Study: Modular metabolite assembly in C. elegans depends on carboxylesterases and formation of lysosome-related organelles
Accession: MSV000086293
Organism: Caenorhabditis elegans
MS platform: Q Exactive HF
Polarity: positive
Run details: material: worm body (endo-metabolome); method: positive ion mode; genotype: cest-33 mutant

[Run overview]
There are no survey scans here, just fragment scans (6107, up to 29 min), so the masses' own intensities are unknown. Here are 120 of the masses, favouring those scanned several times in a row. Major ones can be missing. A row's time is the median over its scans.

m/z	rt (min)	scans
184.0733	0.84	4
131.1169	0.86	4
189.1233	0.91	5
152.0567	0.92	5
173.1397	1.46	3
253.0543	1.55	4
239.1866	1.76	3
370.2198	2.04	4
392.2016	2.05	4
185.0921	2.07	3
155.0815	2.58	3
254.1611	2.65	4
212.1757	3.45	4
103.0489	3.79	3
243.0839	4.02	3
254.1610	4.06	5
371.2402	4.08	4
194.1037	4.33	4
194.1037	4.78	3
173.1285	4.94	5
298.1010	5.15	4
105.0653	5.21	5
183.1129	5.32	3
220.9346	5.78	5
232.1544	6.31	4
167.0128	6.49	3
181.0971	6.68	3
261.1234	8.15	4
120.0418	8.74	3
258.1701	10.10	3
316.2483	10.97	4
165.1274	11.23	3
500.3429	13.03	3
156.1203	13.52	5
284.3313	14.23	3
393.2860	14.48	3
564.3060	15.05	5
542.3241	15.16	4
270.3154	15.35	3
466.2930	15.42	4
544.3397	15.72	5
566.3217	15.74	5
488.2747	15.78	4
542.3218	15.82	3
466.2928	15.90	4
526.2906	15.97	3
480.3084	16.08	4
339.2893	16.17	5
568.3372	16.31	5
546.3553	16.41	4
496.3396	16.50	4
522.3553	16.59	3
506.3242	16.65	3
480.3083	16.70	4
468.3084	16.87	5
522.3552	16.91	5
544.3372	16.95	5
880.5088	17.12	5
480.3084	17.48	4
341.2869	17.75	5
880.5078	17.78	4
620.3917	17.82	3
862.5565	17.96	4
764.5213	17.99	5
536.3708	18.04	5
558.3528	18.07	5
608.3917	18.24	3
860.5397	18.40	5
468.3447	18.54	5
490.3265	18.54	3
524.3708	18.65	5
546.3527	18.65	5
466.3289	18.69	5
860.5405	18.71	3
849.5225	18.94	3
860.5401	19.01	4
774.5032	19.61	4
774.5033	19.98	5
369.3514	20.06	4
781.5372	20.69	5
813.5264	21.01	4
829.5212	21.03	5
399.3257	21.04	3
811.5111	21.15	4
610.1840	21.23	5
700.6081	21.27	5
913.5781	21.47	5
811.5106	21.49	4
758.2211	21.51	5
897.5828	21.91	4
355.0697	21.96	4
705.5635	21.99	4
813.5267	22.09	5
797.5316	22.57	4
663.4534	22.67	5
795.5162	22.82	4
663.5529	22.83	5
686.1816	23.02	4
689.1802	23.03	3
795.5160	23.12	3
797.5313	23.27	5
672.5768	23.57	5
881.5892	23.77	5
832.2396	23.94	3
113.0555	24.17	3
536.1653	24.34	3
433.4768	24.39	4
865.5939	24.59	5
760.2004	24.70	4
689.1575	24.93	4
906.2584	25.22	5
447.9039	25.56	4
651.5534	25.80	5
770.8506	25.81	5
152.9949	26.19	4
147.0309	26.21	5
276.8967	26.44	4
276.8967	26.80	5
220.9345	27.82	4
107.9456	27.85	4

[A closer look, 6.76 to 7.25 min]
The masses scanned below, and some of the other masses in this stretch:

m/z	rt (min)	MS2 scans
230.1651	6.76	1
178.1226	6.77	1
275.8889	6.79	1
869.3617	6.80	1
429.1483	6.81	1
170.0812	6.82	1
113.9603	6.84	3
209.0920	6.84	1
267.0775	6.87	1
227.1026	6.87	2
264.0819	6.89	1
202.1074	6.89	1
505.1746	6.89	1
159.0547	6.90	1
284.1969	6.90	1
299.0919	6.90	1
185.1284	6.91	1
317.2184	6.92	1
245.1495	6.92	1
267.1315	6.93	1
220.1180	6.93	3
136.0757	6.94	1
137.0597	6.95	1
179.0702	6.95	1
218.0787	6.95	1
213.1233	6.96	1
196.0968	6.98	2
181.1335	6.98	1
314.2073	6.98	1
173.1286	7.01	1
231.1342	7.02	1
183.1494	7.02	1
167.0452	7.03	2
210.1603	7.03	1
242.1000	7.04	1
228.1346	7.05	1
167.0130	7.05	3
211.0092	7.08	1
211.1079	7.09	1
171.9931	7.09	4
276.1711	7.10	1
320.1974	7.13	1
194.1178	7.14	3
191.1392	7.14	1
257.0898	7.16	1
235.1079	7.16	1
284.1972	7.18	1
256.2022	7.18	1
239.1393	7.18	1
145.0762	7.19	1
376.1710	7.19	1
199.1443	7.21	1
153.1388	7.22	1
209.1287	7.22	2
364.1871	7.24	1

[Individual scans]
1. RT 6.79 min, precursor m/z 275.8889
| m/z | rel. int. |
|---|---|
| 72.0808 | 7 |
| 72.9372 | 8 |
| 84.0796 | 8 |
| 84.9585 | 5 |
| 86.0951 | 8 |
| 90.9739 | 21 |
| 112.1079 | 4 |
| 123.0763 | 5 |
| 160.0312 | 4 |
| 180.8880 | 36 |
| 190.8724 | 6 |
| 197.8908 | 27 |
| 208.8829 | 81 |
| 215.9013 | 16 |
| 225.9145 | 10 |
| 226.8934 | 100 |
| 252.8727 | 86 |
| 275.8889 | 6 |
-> Likely inorganic or metal-containing ion. Confidence 0.80.

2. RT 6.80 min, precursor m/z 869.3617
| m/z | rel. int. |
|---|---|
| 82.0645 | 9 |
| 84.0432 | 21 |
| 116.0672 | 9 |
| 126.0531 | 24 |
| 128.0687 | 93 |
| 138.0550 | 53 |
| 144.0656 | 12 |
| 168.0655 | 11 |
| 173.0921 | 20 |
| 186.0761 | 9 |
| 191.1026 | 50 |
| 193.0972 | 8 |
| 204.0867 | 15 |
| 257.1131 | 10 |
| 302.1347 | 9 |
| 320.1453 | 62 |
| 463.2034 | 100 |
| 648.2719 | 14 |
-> C34H57N6O20+; most likely C34H56N6O20 as [M+H]+. No structure assigned. Confidence 0.95.
Ranked candidates for C34H56N6O20 [M+H]+:
(NAG)(NAM)-Aem, CC(=O)NC1C(OC2C(CO)OC(O)C(NC(C)=O)C2OC(C)C(=O)NC(C)C(=O)NC(CCC(=O)NC(CCCC(N)C(=O)O)C(=O)O)C(=O)O)OC(CO)C(O)C1O 10%
CC(=O)NC1C(OC2C(CO)OC(O)C(NC(C)=O)C2OC(C)C(=O)NC(C)C(=O)NC(CCC(=O)O)C(=O)NC(CCCC(N)C(=O)O)C(=O)O)OC(CO)C(O)C1O 3%
not listed 87%
Peaks:
648.2719 C31H42N3O12+
257.1131 C12H13N6O+
204.0867 C9H10N5O+
193.0972 C10H13N2O2+
173.0921 C7H13N2O3+
168.0655 C8H10NO3+
144.0656 C6H10NO3+
138.0550 C7H8NO2+
126.0531 C4H6N4O+•
84.0432 C4H6NO+
82.0645 C5H8N+

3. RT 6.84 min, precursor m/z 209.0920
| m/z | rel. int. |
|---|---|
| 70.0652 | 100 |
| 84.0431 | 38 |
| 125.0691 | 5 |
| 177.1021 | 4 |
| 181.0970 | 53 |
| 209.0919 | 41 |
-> Ion formula C10H13N2O3+; adduct and structure open. Confidence 1.00.
Ranked candidates:
1,7-diazatricyclo[7.3.0.03,7]dodecane-2,6,8-trione, O=C1C2CCC(=O)N2C(=O)C2CCCN12 as [M+H]+ 21%
Cyclo(Pro-Glu), O=C(O)CCC1NC(=O)C2CCCN2C1=O as [M+H-H2O]+ 10%
PyroGlu-Pro, O=C1CCC(C(=O)N2CCCC2C(=O)O)N1 as [M+H-H2O]+ 6%
not listed 63%
Peaks:
209.0919 C10H13N2O3+ precursor
181.0970 C9H13N2O2+ (CO lost)
84.0431 C4H6NO+
70.0652 C4H8N+

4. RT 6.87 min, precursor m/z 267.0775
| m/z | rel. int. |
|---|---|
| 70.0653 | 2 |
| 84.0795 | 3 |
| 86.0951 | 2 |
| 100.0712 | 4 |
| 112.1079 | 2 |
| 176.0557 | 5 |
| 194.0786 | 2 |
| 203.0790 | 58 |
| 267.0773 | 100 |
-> C10H16N2NaO3S+; most likely C10H16N2O3S as [M+Na]+. No structure assigned. Another ion of the same compound would help confirm this. Confidence 0.93.
Peaks:
267.0773 C10H16N2NaO3S+ precursor
203.0790 C9H12N2NaO2+ (CH4OS lost)
194.0786 C8H13NNaO3+ (C2H3NS lost)
84.0795 C5H10N+

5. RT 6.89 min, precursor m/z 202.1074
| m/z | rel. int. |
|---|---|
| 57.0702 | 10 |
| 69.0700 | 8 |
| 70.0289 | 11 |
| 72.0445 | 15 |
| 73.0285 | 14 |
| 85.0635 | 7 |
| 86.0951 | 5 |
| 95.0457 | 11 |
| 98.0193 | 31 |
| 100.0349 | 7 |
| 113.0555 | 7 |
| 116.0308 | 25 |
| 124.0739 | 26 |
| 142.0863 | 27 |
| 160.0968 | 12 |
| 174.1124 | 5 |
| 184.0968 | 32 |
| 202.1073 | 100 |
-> Ion formula C9H16NO4+; adduct and structure open. Confidence 1.00.
Peaks:
202.1073 C9H16NO4+ precursor
184.0968 C9H14NO3+ (H2O lost)
174.1124 C8H16NO3+ (CO lost)
160.0968 C7H14NO3+ (C2H2O lost)
142.0863 C7H12NO2+ (C2H4O2 lost)
86.0951 C5H12N+
85.0635 C5H9O+
73.0285 C3H5O2+
72.0445 C3H6NO+
70.0289 C3H4NO+
69.0700 C5H9+
57.0702 C4H9+

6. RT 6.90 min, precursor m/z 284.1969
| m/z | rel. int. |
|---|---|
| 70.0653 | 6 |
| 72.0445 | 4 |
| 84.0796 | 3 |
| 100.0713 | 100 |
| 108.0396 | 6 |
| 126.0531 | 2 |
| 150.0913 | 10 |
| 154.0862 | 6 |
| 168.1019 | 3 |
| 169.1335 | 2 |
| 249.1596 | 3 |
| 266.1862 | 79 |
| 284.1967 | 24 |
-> Tentative composition C14H26N3O3+. Another ion of the same compound would help confirm this.

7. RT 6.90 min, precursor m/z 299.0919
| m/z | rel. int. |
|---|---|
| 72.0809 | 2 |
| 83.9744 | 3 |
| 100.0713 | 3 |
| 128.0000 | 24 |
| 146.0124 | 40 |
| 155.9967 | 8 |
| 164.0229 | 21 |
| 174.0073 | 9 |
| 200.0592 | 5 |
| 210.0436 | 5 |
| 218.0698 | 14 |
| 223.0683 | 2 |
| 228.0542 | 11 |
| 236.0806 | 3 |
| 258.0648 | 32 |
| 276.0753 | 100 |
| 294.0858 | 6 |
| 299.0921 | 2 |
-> Likely metal adduct ion. Confidence 0.68.

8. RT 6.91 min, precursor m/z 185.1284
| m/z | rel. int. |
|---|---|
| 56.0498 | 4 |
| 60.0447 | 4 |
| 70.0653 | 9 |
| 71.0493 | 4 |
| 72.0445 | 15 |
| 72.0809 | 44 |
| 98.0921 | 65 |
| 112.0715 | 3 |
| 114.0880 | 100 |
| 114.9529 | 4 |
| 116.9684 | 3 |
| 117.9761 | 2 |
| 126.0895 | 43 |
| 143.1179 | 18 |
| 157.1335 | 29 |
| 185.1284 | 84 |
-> Tentative composition C9H17N2O2+. The call may need more than this one scan. Much of the strong signal is not assigned to this ion.

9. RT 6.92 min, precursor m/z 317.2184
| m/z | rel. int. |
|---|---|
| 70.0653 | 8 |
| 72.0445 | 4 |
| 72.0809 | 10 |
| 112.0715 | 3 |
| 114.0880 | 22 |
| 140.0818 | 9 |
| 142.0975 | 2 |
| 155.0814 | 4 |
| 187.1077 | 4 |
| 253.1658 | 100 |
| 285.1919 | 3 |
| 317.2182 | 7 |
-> Small ions: 72.0809 C4H10N+. Candidate ion formulas, none certain: C14H29N4O4+, score 0.13. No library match.

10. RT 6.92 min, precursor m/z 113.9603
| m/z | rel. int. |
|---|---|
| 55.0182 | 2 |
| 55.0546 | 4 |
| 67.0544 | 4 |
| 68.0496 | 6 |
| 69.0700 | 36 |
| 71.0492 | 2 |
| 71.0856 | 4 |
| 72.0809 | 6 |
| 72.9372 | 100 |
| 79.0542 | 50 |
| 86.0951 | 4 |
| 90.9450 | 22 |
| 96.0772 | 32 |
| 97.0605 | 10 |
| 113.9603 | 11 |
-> No confident formula. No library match.

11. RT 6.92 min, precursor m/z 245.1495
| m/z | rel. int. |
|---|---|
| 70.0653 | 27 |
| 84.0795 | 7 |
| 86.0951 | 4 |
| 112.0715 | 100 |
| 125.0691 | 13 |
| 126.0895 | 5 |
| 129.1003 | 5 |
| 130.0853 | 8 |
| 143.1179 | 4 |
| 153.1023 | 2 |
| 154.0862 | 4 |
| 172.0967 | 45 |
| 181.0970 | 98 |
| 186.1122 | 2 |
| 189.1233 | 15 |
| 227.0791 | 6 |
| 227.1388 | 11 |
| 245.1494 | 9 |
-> C11H21N2O4+; most likely C11H20N2O4 as [M+H]+. No structure assigned. Confidence 0.75.
Peaks:
245.1494 C11H21N2O4+ precursor
227.1388 C11H19N2O3+ (H2O lost)
189.1233 C8H17N2O3+ (C3H4O lost)
181.0970 C9H13N2O2+
172.0967 C8H14NO3+ (C3H7NO lost)
143.1179 C7H15N2O+
130.0853 C6H12NO2+
84.0795 C5H10N+
70.0653 C4H8N+

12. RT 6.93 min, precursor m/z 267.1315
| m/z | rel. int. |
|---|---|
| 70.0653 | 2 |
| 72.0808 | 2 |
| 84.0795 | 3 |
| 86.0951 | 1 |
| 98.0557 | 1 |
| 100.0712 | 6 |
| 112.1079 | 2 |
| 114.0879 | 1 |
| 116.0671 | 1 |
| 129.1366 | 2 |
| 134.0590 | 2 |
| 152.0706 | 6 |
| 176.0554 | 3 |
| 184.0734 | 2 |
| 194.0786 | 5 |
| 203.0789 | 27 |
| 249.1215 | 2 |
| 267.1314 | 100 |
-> Elutes with scan 11, and together they fit one molecule, C11H20N2O4, as [M+H]+ there and [M+Na]+ here. So this ion is probably C11H20N2NaO4+.
Peaks:
267.1314 C11H20N2NaO4+ precursor
194.0786 C8H13NNaO3+ (C3H7NO lost)
152.0706 C8H10NO2+
134.0590 C8H8NO+
86.0951 C5H12N+
84.0795 C5H10N+
72.0808 C4H10N+
70.0653 C4H8N+

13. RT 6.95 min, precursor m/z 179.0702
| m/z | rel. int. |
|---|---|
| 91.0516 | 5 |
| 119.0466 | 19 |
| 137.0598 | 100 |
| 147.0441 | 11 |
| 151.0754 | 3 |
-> Ion formula C10H11O3+; adduct and structure open. Confidence 1.00.
Ranked candidates for C10H12O4 [M+H-H2O]+:
4Hydroxy3MEthoxyPhenylPropionic acid, COc1cc(CCC(=O)O)ccc1O 28%
COc1ccc(CCC(=O)O)cc1O 8%
not listed 64%
Peaks:
147.0441 C9H7O2+ (CH4O lost)
137.0598 C8H9O2+ (C2H2O lost)

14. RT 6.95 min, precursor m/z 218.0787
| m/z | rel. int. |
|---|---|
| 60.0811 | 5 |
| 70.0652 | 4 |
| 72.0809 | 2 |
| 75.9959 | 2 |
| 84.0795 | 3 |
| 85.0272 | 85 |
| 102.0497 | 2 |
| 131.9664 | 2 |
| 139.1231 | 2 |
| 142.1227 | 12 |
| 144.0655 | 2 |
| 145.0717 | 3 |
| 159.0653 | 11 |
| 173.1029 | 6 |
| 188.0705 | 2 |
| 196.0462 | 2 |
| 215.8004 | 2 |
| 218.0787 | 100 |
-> Ion formula C10H13NNaO3+; adduct and structure open. Another ion of the same compound would help confirm this. Confidence 0.97.
Peaks:
218.0787 C10H13NNaO3+ precursor
159.0653 C8H10NNaO+•
85.0272 C4H5O2+
70.0652 C4H8N+
60.0811 C3H10N+

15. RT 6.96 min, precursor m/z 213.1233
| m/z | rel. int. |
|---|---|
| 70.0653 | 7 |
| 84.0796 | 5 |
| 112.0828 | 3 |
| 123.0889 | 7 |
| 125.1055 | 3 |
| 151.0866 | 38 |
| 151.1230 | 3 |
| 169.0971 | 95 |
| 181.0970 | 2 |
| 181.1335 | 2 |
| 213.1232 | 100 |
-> C10H17N2O3+; most likely C10H16N2O3 as [M+H]+. No structure assigned. Confidence 0.81.
Peaks:
213.1232 C10H17N2O3+ precursor
169.0971 C8H13N2O2+ (C2H4O lost)
151.0866 C8H11N2O+ (C2H6O2 lost)
84.0796 C5H10N+
70.0653 C4H8N+

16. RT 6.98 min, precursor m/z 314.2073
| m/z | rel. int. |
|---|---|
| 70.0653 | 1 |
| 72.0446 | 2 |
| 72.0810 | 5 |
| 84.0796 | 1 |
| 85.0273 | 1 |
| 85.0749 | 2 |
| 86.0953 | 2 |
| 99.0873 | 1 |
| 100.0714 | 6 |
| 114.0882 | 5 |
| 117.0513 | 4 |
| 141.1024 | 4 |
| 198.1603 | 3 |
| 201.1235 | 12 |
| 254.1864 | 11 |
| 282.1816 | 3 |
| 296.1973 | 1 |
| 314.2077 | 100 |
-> Tentative composition C15H28N3O4+. Another ion of the same compound would help confirm this.

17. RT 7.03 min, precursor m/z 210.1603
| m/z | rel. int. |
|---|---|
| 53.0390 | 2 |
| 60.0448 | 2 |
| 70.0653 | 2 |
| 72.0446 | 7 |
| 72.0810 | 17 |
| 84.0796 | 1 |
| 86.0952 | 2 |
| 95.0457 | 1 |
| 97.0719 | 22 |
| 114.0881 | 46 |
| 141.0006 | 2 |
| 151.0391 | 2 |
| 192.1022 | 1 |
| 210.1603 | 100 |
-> Ion formula C11H20N3O+; adduct and structure open. A better scan would help confirm this.

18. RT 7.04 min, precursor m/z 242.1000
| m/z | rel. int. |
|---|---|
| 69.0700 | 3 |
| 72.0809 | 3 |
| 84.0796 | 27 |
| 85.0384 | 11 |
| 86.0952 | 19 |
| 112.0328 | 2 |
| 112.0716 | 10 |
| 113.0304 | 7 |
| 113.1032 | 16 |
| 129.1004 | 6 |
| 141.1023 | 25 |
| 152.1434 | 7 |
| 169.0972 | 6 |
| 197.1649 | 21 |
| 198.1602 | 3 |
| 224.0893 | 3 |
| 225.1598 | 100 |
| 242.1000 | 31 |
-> Ion formula C9H17NNaO5+; adduct and structure open.

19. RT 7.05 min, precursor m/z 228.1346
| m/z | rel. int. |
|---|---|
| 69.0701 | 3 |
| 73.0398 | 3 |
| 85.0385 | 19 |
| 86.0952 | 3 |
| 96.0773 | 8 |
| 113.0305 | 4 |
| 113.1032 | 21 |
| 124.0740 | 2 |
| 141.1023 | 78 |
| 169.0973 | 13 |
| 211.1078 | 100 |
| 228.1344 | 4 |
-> Tentative composition C10H18N3O3+. Another ion of the same compound would help confirm this.

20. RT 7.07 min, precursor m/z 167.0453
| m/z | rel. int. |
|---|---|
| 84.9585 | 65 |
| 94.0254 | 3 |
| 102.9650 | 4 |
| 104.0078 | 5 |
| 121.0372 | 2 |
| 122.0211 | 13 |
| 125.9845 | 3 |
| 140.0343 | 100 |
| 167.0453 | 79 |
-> C7H7N2O3+; most likely C7H6N2O3 as [M+H]+. No structure assigned. Confidence 1.00. Class: Pyridines and derivatives.
Ranked candidates for C7H6N2O3 [M+H]+:
6-carbamoylpyridine-2-carboxylic acid, NC(=O)c1cccc(C(=O)O)n1 12%
2-carbamoylpyridine-4-carboxylic acid, NC(=O)c1cc(C(=O)O)ccn1 8%
not listed 80%
Peaks:
167.0453 C7H7N2O3+ precursor
140.0343 C6H6NO3+ (HCN lost)

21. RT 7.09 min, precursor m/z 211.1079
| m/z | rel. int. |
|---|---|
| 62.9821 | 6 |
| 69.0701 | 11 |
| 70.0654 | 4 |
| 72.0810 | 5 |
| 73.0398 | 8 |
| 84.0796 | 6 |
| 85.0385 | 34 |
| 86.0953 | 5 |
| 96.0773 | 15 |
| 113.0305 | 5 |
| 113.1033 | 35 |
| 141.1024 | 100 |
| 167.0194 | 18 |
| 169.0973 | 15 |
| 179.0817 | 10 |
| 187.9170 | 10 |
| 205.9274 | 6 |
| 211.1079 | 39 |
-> Ion formula C10H15N2O3+; adduct and structure open. Another ion of the same compound would help confirm this. Confidence 0.95.
Peaks:
211.1079 C10H15N2O3+ precursor
169.0973 C8H13N2O2+ (C2H2O lost)
141.1024 C7H13N2O+ (C3H2O2 lost)
86.0953 C5H12N+
85.0385 C3H5N2O+
84.0796 C5H10N+
73.0398 C2H5N2O+
72.0810 C4H10N+
69.0701 C5H9+

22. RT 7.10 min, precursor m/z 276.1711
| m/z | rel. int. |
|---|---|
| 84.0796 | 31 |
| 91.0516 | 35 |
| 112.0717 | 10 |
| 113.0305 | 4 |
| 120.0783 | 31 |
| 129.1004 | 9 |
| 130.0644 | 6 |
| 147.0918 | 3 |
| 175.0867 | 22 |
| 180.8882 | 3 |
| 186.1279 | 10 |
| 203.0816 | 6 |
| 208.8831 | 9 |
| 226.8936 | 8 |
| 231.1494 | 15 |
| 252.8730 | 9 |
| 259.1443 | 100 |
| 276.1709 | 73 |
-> Ion formula C15H22N3O2+; adduct and structure open. A better scan would help confirm this.

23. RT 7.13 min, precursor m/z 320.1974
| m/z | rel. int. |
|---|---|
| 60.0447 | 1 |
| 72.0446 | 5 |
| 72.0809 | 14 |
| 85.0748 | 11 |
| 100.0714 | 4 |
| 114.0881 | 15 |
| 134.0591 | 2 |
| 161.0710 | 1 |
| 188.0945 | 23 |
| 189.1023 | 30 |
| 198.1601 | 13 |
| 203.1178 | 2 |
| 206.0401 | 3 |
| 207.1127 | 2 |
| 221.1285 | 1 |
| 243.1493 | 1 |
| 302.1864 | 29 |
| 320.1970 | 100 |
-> Precursor loses H2O to 302.1864. Small ions: 134.0591 C8H8NO+. No confident formula. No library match.

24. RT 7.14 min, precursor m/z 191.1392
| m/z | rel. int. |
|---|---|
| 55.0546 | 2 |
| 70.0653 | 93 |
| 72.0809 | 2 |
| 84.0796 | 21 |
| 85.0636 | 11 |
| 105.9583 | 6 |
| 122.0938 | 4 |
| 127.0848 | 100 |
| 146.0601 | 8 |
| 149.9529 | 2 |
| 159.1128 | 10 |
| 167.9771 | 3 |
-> Tentative composition C8H19N2O3+. Another ion of the same compound would help confirm this. Confidence 0.78.
Peaks:
159.1128 C7H15N2O2+ (CH4O lost)
85.0636 C5H9O+
84.0796 C5H10N+
70.0653 C4H8N+

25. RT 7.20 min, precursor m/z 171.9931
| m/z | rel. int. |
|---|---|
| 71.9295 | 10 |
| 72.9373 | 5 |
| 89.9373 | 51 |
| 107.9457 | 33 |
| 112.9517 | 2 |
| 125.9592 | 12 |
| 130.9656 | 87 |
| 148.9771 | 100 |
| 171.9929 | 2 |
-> Likely inorganic or metal-containing ion. Confidence 0.80.

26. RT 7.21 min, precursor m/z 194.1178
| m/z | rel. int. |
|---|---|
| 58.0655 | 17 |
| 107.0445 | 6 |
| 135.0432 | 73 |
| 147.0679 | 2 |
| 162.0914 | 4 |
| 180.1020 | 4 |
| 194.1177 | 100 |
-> Tentatively (4-carboxyphenyl)methyl-trimethylazanium, C[N+](C)(C)Cc1ccc(C(=O)O)cc1 (C11H16NO2, [M]+). Confidence 0.57.
Ranked candidates for C11H16NO2 [M]+:
(4-carboxyphenyl)methyl-trimethylazanium, C[N+](C)(C)Cc1ccc(C(=O)O)cc1 57%
(3-carboxyphenyl)methyl-trimethylazanium, C[N+](C)(C)Cc1cccc(C(=O)O)c1 6%
not listed 37%
Peaks:
194.1177 C11H16NO2+ precursor
180.1020 C10H14NO2+ (CH2 lost)
162.0914 C10H12NO+ (CH4O lost)
135.0432 C8H7O2+ (C3H9N lost)
58.0655 C3H8N+

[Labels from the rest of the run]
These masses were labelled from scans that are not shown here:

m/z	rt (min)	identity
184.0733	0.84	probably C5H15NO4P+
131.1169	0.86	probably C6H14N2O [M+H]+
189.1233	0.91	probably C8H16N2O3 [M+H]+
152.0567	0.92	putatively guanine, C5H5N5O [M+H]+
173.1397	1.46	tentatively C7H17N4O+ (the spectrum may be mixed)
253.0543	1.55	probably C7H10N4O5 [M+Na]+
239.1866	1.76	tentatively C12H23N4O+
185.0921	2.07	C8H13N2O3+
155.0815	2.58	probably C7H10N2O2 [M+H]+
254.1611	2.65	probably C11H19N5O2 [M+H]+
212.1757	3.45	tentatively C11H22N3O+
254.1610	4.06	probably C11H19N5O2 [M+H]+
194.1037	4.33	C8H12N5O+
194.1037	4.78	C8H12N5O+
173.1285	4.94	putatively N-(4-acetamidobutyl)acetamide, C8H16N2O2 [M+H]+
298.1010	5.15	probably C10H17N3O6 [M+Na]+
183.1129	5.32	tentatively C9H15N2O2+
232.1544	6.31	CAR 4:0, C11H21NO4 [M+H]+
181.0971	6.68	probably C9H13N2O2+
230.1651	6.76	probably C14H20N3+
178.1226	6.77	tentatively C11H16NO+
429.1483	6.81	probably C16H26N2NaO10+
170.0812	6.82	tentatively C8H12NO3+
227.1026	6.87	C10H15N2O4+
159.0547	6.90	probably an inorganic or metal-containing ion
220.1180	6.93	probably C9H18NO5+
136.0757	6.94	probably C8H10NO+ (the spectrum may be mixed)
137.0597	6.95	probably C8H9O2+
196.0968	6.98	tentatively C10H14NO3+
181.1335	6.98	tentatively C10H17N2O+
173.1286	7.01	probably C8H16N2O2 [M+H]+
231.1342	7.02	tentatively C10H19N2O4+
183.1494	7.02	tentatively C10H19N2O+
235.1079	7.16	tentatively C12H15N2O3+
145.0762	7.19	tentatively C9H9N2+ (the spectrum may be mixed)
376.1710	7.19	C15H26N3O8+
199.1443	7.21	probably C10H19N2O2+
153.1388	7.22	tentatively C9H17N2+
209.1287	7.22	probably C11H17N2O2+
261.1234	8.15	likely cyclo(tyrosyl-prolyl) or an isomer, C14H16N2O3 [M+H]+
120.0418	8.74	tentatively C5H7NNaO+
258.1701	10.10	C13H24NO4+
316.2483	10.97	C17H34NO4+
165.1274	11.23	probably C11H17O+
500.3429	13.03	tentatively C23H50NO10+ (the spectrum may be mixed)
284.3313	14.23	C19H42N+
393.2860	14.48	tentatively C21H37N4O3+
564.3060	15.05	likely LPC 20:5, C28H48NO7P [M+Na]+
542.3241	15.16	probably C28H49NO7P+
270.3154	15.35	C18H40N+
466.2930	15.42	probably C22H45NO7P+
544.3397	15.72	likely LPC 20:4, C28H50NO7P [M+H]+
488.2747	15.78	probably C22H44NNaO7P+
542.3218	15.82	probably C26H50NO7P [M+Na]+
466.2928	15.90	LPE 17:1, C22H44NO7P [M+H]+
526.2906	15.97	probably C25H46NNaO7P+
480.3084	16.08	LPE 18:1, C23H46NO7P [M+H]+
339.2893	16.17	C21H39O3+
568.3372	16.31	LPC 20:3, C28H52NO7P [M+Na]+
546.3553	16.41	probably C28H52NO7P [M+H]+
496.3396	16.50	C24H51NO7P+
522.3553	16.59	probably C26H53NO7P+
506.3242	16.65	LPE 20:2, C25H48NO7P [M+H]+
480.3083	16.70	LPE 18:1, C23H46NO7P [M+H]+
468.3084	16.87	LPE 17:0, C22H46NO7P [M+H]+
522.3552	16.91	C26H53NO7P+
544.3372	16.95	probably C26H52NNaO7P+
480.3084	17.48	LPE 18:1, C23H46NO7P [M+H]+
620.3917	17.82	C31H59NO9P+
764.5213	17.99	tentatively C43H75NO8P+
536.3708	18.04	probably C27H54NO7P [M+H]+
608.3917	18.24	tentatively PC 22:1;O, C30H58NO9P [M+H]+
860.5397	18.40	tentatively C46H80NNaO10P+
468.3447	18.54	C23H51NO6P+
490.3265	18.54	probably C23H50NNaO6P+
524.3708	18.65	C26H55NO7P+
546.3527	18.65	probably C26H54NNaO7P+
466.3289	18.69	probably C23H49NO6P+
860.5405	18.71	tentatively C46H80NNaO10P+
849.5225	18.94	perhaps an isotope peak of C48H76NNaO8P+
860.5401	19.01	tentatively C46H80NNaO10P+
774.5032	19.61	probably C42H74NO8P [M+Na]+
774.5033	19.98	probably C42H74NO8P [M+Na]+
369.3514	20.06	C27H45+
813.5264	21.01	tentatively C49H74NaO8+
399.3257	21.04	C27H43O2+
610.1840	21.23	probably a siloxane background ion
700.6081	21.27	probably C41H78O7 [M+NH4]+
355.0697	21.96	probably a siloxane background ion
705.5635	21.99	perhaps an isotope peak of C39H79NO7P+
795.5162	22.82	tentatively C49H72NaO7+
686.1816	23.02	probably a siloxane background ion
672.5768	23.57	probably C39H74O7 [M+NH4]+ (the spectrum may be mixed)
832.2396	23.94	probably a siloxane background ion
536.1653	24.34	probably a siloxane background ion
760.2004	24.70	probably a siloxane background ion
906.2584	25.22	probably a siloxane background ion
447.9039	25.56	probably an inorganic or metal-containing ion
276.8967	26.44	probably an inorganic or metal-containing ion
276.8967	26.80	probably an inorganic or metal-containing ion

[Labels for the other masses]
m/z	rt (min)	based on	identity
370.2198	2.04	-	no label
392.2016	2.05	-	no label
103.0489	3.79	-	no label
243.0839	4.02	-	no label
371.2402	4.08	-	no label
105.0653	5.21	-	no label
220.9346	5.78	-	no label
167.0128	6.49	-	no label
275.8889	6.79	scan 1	probably an inorganic or metal-containing ion
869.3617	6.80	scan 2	probably C34H56N6O20 [M+H]+
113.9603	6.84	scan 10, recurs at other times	no label (perhaps background, or a peak's tail)
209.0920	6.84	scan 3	C10H13N2O3+
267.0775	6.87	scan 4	probably C10H16N2O3S [M+Na]+
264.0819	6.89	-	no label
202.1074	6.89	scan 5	C9H16NO4+
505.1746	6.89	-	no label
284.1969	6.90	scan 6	tentatively C14H26N3O3+
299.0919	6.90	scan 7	probably a metal adduct ion
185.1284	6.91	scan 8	tentatively C9H17N2O2+ (the spectrum may be mixed)
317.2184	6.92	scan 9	no label
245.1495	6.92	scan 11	probably C11H20N2O4 [M+H]+
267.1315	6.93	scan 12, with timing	probably [M+Na]+ of the molecule that gives 245.1495 (C11H20N2O4)
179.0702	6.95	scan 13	C10H11O3+
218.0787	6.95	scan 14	probably C10H13NNaO3+
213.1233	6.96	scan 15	probably C10H16N2O3 [M+H]+
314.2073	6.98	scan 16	tentatively C15H28N3O4+
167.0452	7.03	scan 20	probably C7H6N2O3 [M+H]+
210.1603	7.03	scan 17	probably C11H20N3O+
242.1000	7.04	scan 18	probably C9H17NNaO5+
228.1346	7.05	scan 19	tentatively C10H18N3O3+
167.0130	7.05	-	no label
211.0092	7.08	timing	probably [M+2Na-H]+ of the molecule that gives 167.0452 (C7H6N2O3)
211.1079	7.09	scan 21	probably C10H15N2O3+
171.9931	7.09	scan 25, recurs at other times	probably an inorganic or metal-containing ion (perhaps background, or a peak's tail)
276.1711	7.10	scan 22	probably C15H22N3O2+
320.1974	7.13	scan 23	no label
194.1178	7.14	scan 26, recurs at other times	tentatively (4-carboxyphenyl)methyl-trimethylazanium, C11H16NO2 [M]+, usually a lab contaminant (perhaps background, or a peak's tail)
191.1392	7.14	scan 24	tentatively C8H19N2O3+
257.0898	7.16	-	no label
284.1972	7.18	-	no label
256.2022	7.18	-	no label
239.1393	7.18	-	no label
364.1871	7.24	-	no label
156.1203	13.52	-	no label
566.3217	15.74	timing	probably [M+Na]+ of the molecule that gives 544.3397 (likely LPC 20:4)
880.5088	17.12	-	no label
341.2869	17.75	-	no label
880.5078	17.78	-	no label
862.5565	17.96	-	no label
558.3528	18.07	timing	probably [M+Na]+ of the molecule that gives 536.3708 (C27H54NO7P)
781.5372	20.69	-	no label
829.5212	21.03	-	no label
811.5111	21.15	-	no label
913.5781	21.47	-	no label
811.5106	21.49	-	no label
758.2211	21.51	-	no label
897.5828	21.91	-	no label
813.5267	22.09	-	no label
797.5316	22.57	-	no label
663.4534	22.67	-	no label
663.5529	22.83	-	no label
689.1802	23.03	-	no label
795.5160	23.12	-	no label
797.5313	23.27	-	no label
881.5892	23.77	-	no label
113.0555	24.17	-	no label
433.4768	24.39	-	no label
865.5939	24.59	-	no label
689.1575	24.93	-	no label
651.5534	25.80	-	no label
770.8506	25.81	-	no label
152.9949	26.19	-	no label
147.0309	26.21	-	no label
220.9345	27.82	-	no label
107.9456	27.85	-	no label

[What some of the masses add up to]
- At 6.92 min, 2 masses probably come from one molecule, C11H20N2O4: 245.1495 [M+H]+ and 267.1315 [M+Na]+.
- At 7.03 min, 2 masses probably come from one molecule, C7H6N2O3: 167.0452 [M+H]+ and 211.0092 [M+2Na-H]+.
- At 15.72 min, 2 masses probably come from one molecule, likely LPC 20:4 (C28H50NO7P): 544.3397 [M+H]+ and 566.3217 [M+Na]+.
- At 18.04 min, 2 masses probably come from one molecule, C27H54NO7P: 536.3708 [M+H]+ and 558.3528 [M+Na]+.